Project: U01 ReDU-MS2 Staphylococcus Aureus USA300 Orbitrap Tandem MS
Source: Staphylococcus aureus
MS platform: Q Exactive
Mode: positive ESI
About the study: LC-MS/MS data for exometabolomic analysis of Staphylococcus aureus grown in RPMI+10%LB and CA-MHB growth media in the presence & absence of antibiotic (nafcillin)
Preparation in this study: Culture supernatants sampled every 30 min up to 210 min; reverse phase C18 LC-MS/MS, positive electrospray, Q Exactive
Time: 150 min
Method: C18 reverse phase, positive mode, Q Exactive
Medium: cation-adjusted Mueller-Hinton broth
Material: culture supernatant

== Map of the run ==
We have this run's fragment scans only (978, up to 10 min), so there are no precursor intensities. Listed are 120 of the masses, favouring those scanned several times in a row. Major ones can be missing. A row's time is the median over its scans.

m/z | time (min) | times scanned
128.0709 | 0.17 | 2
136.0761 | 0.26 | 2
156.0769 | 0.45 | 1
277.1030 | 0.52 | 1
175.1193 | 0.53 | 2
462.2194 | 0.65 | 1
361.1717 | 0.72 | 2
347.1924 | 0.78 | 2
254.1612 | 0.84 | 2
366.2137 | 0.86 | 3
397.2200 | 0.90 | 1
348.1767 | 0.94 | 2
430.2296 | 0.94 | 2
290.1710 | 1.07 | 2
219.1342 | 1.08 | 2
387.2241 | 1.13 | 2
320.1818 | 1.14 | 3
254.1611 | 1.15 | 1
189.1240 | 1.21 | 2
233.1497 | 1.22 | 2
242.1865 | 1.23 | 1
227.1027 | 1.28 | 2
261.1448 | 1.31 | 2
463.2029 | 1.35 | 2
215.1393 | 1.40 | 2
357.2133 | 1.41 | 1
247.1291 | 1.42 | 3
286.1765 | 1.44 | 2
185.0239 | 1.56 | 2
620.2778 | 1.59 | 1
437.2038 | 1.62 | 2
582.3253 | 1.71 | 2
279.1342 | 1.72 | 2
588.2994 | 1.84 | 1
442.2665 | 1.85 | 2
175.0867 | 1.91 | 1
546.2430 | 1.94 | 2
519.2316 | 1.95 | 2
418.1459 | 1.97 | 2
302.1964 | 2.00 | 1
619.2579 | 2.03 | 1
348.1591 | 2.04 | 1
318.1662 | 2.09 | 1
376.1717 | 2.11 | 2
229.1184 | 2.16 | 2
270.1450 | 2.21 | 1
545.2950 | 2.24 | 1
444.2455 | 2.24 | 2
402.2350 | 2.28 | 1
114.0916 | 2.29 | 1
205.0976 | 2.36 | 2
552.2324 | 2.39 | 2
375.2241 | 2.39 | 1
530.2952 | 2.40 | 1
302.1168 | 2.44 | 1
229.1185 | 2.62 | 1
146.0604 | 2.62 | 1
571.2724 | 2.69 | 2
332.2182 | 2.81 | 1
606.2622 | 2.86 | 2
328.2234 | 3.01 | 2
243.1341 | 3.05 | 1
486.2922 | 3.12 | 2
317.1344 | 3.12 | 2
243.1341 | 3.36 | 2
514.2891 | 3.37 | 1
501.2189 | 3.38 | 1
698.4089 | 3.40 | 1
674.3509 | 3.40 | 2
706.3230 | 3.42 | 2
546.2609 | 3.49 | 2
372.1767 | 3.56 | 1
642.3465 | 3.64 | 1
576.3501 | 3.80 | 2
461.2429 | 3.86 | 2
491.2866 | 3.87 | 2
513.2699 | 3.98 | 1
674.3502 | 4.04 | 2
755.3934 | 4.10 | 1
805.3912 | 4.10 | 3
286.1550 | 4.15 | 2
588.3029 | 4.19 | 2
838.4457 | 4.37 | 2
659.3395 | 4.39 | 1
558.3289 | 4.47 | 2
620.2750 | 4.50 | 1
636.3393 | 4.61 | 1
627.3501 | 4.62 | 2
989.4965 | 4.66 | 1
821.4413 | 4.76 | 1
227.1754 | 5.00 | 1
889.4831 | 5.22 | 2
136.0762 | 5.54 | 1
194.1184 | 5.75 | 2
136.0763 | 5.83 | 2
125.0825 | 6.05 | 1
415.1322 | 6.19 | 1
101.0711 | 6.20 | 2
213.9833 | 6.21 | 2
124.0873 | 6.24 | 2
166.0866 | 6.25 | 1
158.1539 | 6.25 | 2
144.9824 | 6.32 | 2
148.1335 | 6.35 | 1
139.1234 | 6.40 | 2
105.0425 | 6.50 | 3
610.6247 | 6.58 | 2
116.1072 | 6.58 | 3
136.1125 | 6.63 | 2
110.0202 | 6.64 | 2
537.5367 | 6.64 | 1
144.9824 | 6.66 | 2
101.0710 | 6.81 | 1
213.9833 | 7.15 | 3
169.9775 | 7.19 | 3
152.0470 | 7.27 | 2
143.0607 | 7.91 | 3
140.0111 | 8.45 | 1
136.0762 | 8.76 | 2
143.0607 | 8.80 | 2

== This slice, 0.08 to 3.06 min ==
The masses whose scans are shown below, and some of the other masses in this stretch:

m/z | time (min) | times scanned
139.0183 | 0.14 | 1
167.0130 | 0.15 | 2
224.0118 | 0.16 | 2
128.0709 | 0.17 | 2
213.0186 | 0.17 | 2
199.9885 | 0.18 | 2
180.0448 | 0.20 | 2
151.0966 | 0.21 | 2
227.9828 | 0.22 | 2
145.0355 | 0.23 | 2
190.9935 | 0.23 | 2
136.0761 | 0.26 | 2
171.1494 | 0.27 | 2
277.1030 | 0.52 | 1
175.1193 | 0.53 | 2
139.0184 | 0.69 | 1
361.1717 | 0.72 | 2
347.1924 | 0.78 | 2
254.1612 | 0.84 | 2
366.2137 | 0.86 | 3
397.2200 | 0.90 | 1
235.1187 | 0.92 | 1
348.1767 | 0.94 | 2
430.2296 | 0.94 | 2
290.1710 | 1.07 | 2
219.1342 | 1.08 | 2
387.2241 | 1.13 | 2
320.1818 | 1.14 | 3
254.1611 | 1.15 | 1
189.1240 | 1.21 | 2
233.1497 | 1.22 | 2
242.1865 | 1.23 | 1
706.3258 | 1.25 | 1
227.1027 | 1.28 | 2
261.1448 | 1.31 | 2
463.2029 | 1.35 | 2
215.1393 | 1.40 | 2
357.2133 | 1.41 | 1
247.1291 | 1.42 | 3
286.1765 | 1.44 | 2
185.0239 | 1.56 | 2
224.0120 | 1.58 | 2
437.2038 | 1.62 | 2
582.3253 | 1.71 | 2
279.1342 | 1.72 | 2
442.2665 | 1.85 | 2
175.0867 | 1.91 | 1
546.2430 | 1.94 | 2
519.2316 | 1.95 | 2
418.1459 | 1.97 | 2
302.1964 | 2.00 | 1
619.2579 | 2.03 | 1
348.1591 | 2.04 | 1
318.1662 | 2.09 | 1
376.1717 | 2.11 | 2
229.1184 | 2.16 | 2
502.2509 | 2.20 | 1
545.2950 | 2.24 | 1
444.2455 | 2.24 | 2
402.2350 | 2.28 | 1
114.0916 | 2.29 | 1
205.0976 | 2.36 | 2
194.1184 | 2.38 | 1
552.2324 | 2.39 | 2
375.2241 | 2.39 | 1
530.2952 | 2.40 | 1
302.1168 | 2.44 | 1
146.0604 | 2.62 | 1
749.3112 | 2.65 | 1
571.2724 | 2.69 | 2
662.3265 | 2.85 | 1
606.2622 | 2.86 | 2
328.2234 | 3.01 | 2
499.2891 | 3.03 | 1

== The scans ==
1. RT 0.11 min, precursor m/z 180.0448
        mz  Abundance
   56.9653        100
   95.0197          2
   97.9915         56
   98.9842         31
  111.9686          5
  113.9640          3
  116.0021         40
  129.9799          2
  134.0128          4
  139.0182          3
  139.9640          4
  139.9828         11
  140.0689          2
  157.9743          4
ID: Reads as calcium adduct ion (CaC6H10N3O+).

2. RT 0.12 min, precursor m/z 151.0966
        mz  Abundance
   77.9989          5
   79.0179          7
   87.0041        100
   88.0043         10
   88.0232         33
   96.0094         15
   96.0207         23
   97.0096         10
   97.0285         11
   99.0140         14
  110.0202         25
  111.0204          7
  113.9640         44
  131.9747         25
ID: Tentative composition C6H15O4+. Some main peaks are unassigned, so the spectrum may be mixed.

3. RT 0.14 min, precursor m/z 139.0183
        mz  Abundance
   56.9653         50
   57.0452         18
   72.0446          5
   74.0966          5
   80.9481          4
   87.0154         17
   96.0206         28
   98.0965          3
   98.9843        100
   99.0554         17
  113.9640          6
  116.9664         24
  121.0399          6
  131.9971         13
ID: Small ions: 57.0452 C2H5N2+.

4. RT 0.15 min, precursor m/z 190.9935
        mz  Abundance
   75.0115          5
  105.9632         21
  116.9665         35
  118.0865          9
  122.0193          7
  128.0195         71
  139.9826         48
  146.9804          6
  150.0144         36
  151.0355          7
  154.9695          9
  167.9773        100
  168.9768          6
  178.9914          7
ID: Likely inorganic or metal-containing ion.

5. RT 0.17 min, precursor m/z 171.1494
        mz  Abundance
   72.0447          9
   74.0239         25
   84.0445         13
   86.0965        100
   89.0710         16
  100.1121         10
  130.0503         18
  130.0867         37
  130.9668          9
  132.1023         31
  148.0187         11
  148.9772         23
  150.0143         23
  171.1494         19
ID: Tentative composition C9H19N2O+. The call may need more than this one scan. Some main peaks are unassigned, so the spectrum may be mixed.

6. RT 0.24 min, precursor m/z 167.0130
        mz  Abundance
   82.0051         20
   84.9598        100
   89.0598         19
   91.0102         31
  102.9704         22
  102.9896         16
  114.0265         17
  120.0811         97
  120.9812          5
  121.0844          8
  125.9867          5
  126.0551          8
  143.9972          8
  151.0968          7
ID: Reads as calcium adduct ion (CaC5H7N2O2+). A better scan would help confirm this.

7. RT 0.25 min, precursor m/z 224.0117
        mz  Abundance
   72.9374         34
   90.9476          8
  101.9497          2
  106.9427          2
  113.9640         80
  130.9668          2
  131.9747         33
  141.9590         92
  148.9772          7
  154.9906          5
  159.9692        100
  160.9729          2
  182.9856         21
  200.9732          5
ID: Likely inorganic or metal-containing ion.

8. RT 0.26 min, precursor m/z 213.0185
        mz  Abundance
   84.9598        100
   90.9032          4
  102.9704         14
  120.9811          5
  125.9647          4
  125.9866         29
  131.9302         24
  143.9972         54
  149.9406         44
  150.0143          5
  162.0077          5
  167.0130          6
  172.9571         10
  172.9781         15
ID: Likely inorganic or metal-containing ion.

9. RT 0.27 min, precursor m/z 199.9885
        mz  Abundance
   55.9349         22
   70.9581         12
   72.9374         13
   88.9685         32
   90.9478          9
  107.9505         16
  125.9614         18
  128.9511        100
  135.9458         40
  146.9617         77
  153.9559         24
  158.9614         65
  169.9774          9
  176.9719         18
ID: Likely inorganic or metal-containing ion.

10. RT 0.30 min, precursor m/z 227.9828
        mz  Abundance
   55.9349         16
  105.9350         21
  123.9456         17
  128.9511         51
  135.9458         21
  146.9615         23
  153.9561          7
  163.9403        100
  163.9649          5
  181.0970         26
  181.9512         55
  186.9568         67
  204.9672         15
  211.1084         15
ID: Likely inorganic or metal-containing ion.

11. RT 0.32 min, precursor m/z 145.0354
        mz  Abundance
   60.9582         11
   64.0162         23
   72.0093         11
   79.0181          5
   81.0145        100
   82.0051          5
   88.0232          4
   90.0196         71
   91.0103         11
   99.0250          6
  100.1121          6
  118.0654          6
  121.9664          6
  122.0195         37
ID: No annotation.

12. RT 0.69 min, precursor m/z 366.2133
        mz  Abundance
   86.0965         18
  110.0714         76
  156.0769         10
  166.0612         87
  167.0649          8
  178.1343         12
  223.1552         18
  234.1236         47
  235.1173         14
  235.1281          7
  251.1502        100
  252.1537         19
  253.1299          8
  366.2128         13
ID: Tentatively CC(C)CC(N)C(=O)NC(Cc1cnc[nH]1)C(=O)N1CCCC1C(=O)O or a related isomer (C17H27N5O4, [M+H]+).
Candidates for C17H27N5O4 [M+H]+, with the chance of each: CC(C)CC(N)C(=O)NC(Cc1cnc[nH]1)C(=O)N1CCCC1C(=O)O: 39%; CCC(C)C(N)C(=O)NC(Cc1cnc[nH]1)C(=O)N1CCCC1C(=O)O: 17%; something else: 44%
Assigned peaks: m/z 366.2128 precursor; m/z 253.1299 C11H17N4O3+; m/z 251.1502 C12H19N4O2+; m/z 234.1236 C12H16N3O2+; m/z 223.1552 C11H19N4O+; m/z 178.1343 C10H16N3+; m/z 166.0612 C7H8N3O2+; m/z 156.0769 C6H10N3O2+; m/z 110.0714 C5H8N3+; m/z 86.0965 C5H12N+

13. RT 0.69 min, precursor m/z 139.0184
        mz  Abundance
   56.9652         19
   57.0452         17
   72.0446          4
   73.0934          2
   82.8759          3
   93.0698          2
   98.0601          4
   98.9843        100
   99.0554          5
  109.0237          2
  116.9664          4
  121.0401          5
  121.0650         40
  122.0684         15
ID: Likely inorganic or metal-containing ion. A better scan would help confirm this.

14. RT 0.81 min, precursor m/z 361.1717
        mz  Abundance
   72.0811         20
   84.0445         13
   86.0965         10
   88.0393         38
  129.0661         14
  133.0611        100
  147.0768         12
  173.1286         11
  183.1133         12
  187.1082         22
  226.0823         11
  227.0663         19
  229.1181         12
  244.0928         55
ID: [M+H]+ of C14H24N4O7; probably Asp-Gln-Val, CC(C)C(NC(=O)C(CCC(N)=O)NC(=O)C(N)CC(=O)O)C(=O)O or a near isomer.
Assigned peaks: m/z 244.0928 C9H14N3O5+; m/z 229.1181 C10H17N2O4+; m/z 227.0663 C9H11N2O5+; m/z 226.0823 C9H12N3O4+; m/z 187.1082 C8H15N2O3+; m/z 183.1133 C9H15N2O2+; m/z 173.1286 C8H17N2O2+; m/z 147.0768 C5H11N2O3+; m/z 133.0611 C4H9N2O3+; m/z 129.0661 C5H9N2O2+; m/z 88.0393 C3H6NO2+; m/z 86.0965 C5H12N+; m/z 84.0445 C4H6NO+; m/z 72.0811 C4H10N+

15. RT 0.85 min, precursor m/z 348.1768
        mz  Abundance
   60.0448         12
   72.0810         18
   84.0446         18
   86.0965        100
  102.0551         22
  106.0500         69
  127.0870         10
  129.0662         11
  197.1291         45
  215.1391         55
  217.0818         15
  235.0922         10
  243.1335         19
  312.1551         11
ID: Tentatively Glu-Leu-Ser, CC(C)CC(NC(=O)C(N)CCC(=O)O)C(=O)NC(CO)C(=O)O or a related isomer (C14H25N3O7, [M+H]+).
Candidates for C14H25N3O7 [M+H]+, with the chance of each: Glu-Leu-Ser, CC(C)CC(NC(=O)C(N)CCC(=O)O)C(=O)NC(CO)C(=O)O: 5%; Leu-Glu-Ser, CC(C)CC(N)C(=O)NC(CCC(=O)O)C(=O)NC(CO)C(=O)O: 4%; Ile-Glu-Ser, CCC(C)C(N)C(=O)NC(CCC(=O)O)C(=O)NC(CO)C(=O)O: 4%; something else: 87%
Assigned peaks: m/z 312.1551 C14H22N3O5+ (loss of 2 H2O); m/z 243.1335 C11H19N2O4+; m/z 235.0922 C8H15N2O6+; m/z 217.0818 C8H13N2O5+; m/z 215.1391 C10H19N2O3+; m/z 197.1291 C10H17N2O2+; m/z 129.0662 C5H9N2O2+; m/z 127.0870 C6H11N2O+; m/z 106.0500 C3H8NO3+; m/z 102.0551 C4H8NO2+; m/z 86.0965 C5H12N+; m/z 84.0446 C4H6NO+; m/z 72.0810 C4H10N+; m/z 60.0448 C2H6NO+

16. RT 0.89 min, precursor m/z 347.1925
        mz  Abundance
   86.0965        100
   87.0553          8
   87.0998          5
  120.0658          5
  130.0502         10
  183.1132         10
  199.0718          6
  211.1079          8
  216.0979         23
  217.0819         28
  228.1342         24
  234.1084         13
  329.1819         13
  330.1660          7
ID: Tentatively Ile-Asn-Thr, CCC(C)C(N)C(=O)NC(CC(N)=O)C(=O)NC(C(=O)O)C(C)O or a related isomer (C14H26N4O6, [M+H]+). Class: Polypeptides.
Candidates for C14H26N4O6 [M+H]+, with the chance of each: Ile-Asn-Thr, CCC(C)C(N)C(=O)NC(CC(N)=O)C(=O)NC(C(=O)O)C(C)O: 42%; Leu-Asn-Thr, CC(C)CC(N)C(=O)NC(CC(N)=O)C(=O)NC(C(=O)O)C(C)O: 7%; something else: 51%
Assigned peaks: m/z 330.1660 C14H24N3O6+ (loss of NH3); m/z 329.1819 C14H25N4O5+ (loss of H2O); m/z 234.1084 C8H16N3O5+; m/z 228.1342 C10H18N3O3+; m/z 217.0819 C8H13N2O5+; m/z 216.0979 C8H14N3O4+; m/z 211.1079 C10H15N2O3+; m/z 199.0718 C8H11N2O4+; m/z 183.1132 C9H15N2O2+; m/z 130.0502 C5H8NO3+; m/z 120.0658 C4H10NO3+; m/z 87.0553 C3H7N2O+; m/z 86.0965 C5H12N+

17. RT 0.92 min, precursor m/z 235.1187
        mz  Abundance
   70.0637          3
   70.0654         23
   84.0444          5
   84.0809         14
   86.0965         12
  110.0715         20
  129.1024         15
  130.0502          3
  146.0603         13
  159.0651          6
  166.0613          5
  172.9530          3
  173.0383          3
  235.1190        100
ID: Tentative composition C11H15N4O2+. The call may need more than this one scan.
Candidates, with the chance of each: Cyclo(his-pro), O=C1C(Cc2cnc[nH]2)N=C(O)C2CCCN12 as [M+H]+: 48%; Pro-His, O=C(O)C(Cc1cnc[nH]1)NC(=O)C1CCCN1 as [M+H-H2O]+: 3%; something else: 49%
Assigned peaks: m/z 235.1190 precursor; m/z 166.0613 C7H8N3O2+ (loss of C4H7N); m/z 146.0603 C9H8NO+ (loss of C2H7N3O); m/z 110.0715 C5H8N3+; m/z 86.0965 C5H12N+; m/z 84.0809 C5H10N+; m/z 84.0444 C4H6NO+; m/z 70.0654 C4H8N+

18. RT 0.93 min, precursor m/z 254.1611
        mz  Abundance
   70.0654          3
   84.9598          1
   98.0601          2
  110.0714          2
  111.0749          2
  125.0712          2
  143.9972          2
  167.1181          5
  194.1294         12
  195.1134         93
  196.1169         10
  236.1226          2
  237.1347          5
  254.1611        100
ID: Tentatively Verpacamide A, NC(N)=NCCCC1NC(=O)C2CCCN2C1=O or a related isomer (C11H19N5O2, [M+H]+). Class: Carboxylic acids and derivatives.
Assigned peaks: m/z 254.1611 precursor; m/z 237.1347 C11H17N4O2+ (loss of NH3); m/z 195.1134 C10H15N2O2+ (loss of CH5N3); m/z 194.1294 C10H16N3O+ (loss of CH4N2O); m/z 167.1181 C9H15N2O+ (loss of C2H5N3O)

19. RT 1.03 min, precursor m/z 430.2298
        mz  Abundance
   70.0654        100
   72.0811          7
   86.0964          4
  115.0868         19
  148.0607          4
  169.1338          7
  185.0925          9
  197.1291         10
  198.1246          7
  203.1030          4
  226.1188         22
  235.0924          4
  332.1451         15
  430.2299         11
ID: C18H32N5O7+; most likely C18H31N5O7 as [M+H]+. No structure assigned.
Assigned peaks: m/z 430.2299 precursor; m/z 332.1451 C13H22N3O7+ (loss of C5H10N2); m/z 235.0924 C8H15N2O6+; m/z 226.1188 C10H16N3O3+; m/z 198.1246 C9H16N3O2+; m/z 197.1291 C10H17N2O2+; m/z 185.0925 C8H13N2O3+; m/z 169.1338 C9H17N2O+; m/z 115.0868 C5H11N2O+; m/z 72.0811 C4H10N+; m/z 70.0654 C4H8N+

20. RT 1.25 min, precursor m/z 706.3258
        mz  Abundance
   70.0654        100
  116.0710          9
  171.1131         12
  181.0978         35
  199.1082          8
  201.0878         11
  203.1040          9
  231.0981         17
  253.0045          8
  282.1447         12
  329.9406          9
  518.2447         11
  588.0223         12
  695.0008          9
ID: Small ions: 171.1131 C8H15N2O2+, 116.0710 C5H10NO2+, 70.0654 C4H8N+.

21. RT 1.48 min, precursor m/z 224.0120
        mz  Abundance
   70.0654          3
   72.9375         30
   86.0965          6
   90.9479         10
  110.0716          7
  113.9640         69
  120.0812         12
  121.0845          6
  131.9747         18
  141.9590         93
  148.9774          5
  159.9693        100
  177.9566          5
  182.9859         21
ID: Likely inorganic or metal-containing ion.

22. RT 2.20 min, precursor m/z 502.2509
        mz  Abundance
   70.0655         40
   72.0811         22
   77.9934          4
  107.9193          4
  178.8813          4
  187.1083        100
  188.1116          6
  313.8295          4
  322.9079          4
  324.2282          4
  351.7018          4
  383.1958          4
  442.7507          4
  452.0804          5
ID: Small ions: 72.0811 C4H10N+, 70.0655 C4H8N+.

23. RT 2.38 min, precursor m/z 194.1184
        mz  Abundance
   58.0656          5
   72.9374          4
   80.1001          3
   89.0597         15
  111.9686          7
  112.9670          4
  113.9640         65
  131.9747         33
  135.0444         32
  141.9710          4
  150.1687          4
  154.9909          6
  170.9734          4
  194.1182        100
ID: Tentative composition C11H16NO2+.

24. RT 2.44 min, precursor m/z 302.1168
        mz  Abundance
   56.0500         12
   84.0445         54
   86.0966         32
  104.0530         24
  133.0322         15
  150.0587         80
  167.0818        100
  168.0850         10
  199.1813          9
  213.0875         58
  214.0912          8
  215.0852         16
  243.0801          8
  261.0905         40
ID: Composition C12H20N3O4S+; not identified further. This ion alone may not settle the call.
Assigned peaks: m/z 261.0905 C10H17N2O4S+ (loss of C2H3N); m/z 243.0801 C10H15N2O3S+ (loss of C2H5NO); m/z 215.0852 C9H15N2O2S+ (loss of C3H5NO2); m/z 213.0875 C9H13N2O4+ (loss of C3H7NS); m/z 167.0818 C8H11N2O2+; m/z 150.0587 C5H12NO2S+; m/z 133.0322 C5H9O2S+; m/z 104.0530 C4H10NS+; m/z 86.0966 C5H12N+; m/z 84.0445 C4H6NO+; m/z 56.0500 C3H6N+

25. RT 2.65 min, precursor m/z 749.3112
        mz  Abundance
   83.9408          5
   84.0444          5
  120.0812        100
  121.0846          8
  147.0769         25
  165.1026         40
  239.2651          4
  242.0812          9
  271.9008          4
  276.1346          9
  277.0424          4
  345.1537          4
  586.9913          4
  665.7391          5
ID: C32H45N8O13+; most likely C32H44N8O13 as [M+H]+. No structure assigned.
Candidates, with the chance of each: C=C(NC(=O)C(CCC(N)=O)NC(=O)C(N)Cc1ccccc1)C(=O)NC(CCC(=O)O)C(=O)NC(CCC(=O)O)C(=O)NC(CCC(N)=O)C(=O)O as [M+H]+ (in silico): 16%; NC(=O)CCC(NC(=O)C(CCC(=O)O)NC(=O)C(CCC(=O)O)NC(=O)C(CO)NC(=O)C(CCC(N)=O)NC(=O)C(N)Cc1ccccc1)C(=O)O as [M+H-H2O]+: 10%; something else: 74%
Assigned peaks: m/z 276.1346 C14H18N3O3+; m/z 242.0812 C14H12NO3+; m/z 165.1026 C9H13N2O+; m/z 147.0769 C5H11N2O3+; m/z 120.0812 C8H10N+; m/z 84.0444 C4H6NO+

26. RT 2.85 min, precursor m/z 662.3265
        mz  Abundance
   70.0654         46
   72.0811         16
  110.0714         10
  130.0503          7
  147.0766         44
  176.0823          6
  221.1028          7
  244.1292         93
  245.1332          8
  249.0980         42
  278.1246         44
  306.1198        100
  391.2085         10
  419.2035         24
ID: C29H44N9O9+; most likely C29H43N9O9 as [M+H]+. No structure assigned.
Candidates for C29H43N9O9 [M+H]+, with the chance of each: CCC(C)C(NC(=O)CNC(=O)C(Cc1cnc[nH]1)NC(=O)C1CCC(=O)N1)C(=O)N1CCCC1C(=O)NC(CCC(N)=O)C(=O)O (in silico): 8%; CC(C)CC(NC(=O)CNC(=O)C(Cc1cnc[nH]1)NC(=O)C1CCC(=O)N1)C(=O)N1CCCC1C(=O)NC(CCC(N)=O)C(=O)O (in silico): 5%; something else: 87%
Assigned peaks: m/z 244.1292 C10H18N3O4+; m/z 176.0823 C9H10N3O+; m/z 147.0766 C5H11N2O3+; m/z 130.0503 C5H8NO3+; m/z 110.0714 C5H8N3+; m/z 72.0811 C4H10N+; m/z 70.0654 C4H8N+

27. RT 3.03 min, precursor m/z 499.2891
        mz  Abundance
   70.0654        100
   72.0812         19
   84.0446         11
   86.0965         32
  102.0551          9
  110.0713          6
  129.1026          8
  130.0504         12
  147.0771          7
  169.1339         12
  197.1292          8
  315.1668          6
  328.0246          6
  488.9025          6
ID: Small ions: 169.1339 C9H17N2O+, 147.0771 C5H11N2O3+, 130.0504 C5H8NO3+, 129.1026 C6H13N2O+, 110.0713 C5H8N3+, 102.0551 C4H8NO2+, 86.0965 C5H12N+, 84.0446 C4H6NO+, 72.0812 C4H10N+, 70.0654 C4H8N+.

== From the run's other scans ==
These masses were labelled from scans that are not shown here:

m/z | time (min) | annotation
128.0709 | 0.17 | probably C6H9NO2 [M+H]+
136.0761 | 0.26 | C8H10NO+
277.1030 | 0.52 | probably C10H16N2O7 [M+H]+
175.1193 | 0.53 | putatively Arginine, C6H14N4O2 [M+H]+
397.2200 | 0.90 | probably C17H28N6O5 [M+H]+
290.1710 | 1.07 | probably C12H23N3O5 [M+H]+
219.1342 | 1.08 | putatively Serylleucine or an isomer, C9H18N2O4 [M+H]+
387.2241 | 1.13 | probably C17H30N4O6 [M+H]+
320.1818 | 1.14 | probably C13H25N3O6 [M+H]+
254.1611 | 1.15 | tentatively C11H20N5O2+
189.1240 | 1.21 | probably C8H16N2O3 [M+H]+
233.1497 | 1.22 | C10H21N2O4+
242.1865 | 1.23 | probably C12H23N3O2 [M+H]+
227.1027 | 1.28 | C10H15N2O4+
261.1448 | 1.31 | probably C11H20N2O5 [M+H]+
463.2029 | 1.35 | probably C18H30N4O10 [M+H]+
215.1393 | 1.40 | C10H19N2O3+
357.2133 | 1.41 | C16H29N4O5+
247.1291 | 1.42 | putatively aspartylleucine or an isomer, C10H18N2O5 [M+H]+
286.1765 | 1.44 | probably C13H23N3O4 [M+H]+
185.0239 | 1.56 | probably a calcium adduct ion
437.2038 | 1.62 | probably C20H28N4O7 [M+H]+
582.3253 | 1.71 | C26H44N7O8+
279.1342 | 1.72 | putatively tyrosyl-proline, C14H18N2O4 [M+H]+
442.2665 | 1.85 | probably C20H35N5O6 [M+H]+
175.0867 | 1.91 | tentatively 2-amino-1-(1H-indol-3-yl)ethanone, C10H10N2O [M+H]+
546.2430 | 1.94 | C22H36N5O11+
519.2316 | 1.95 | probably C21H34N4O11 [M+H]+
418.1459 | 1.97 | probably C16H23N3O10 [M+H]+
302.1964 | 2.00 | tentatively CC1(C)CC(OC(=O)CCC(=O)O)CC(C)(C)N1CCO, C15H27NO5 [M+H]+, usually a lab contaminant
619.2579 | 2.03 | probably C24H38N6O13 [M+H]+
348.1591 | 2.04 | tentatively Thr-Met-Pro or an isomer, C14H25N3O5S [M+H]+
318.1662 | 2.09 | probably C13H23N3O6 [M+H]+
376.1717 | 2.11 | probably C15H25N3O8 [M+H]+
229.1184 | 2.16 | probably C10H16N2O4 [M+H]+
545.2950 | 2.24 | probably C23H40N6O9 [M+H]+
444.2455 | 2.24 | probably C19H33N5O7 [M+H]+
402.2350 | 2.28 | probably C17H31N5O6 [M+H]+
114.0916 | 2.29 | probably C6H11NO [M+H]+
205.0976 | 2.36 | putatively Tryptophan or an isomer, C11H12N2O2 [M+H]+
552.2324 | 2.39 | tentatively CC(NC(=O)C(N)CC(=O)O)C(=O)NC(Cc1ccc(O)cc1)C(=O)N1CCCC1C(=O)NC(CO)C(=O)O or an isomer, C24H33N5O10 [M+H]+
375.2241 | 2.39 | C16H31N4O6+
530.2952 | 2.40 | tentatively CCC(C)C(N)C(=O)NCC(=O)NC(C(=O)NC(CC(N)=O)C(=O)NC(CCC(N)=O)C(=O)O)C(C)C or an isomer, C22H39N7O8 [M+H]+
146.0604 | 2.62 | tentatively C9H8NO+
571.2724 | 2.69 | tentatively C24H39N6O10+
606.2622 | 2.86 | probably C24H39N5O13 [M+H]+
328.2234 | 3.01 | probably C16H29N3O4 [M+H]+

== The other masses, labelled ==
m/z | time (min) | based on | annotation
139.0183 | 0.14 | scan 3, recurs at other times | unknown (perhaps background, or a peak's tail)
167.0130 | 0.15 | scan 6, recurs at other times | probably a calcium adduct ion (perhaps background, or a peak's tail)
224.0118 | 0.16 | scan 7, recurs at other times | probably an inorganic or metal-containing ion (perhaps background, or a peak's tail)
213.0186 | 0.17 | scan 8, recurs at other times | probably an inorganic or metal-containing ion (perhaps background, or a peak's tail)
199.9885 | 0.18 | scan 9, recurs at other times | probably an inorganic or metal-containing ion (perhaps background, or a peak's tail)
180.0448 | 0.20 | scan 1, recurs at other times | probably a calcium adduct ion (perhaps background, or a peak's tail)
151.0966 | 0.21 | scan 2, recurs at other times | tentatively C6H15O4+ (the spectrum may be mixed) (perhaps background, or a peak's tail)
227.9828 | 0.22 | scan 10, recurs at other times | probably an inorganic or metal-containing ion (perhaps background, or a peak's tail)
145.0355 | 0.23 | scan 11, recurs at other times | unknown (perhaps background, or a peak's tail)
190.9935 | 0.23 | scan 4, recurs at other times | probably an inorganic or metal-containing ion (perhaps background, or a peak's tail)
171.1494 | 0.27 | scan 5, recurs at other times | tentatively C9H19N2O+ (the spectrum may be mixed) (perhaps background, or a peak's tail)
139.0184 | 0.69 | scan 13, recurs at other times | probably an inorganic or metal-containing ion (perhaps background, or a peak's tail)
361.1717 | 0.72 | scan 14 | likely Asp-Gln-Val or an isomer, C14H24N4O7 [M+H]+
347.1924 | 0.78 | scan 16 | tentatively Ile-Asn-Thr or an isomer, C14H26N4O6 [M+H]+
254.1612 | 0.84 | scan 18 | tentatively Verpacamide A or an isomer, C11H19N5O2 [M+H]+
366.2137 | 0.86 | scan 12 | tentatively CC(C)CC(N)C(=O)NC(Cc1cnc[nH]1)C(=O)N1CCCC1C(=O)O or an isomer, C17H27N5O4 [M+H]+
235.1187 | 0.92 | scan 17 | tentatively C11H15N4O2+
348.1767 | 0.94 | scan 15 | tentatively Glu-Leu-Ser or an isomer, C14H25N3O7 [M+H]+
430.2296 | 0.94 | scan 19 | probably C18H31N5O7 [M+H]+
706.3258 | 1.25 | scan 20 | unknown
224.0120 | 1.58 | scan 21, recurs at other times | probably an inorganic or metal-containing ion (perhaps background, or a peak's tail)
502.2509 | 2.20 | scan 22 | unknown
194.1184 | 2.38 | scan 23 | tentatively C11H16NO2+
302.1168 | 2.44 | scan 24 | probably C12H20N3O4S+
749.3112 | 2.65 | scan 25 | probably C32H44N8O13 [M+H]+
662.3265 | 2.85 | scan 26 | probably C29H43N9O9 [M+H]+
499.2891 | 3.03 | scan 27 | unknown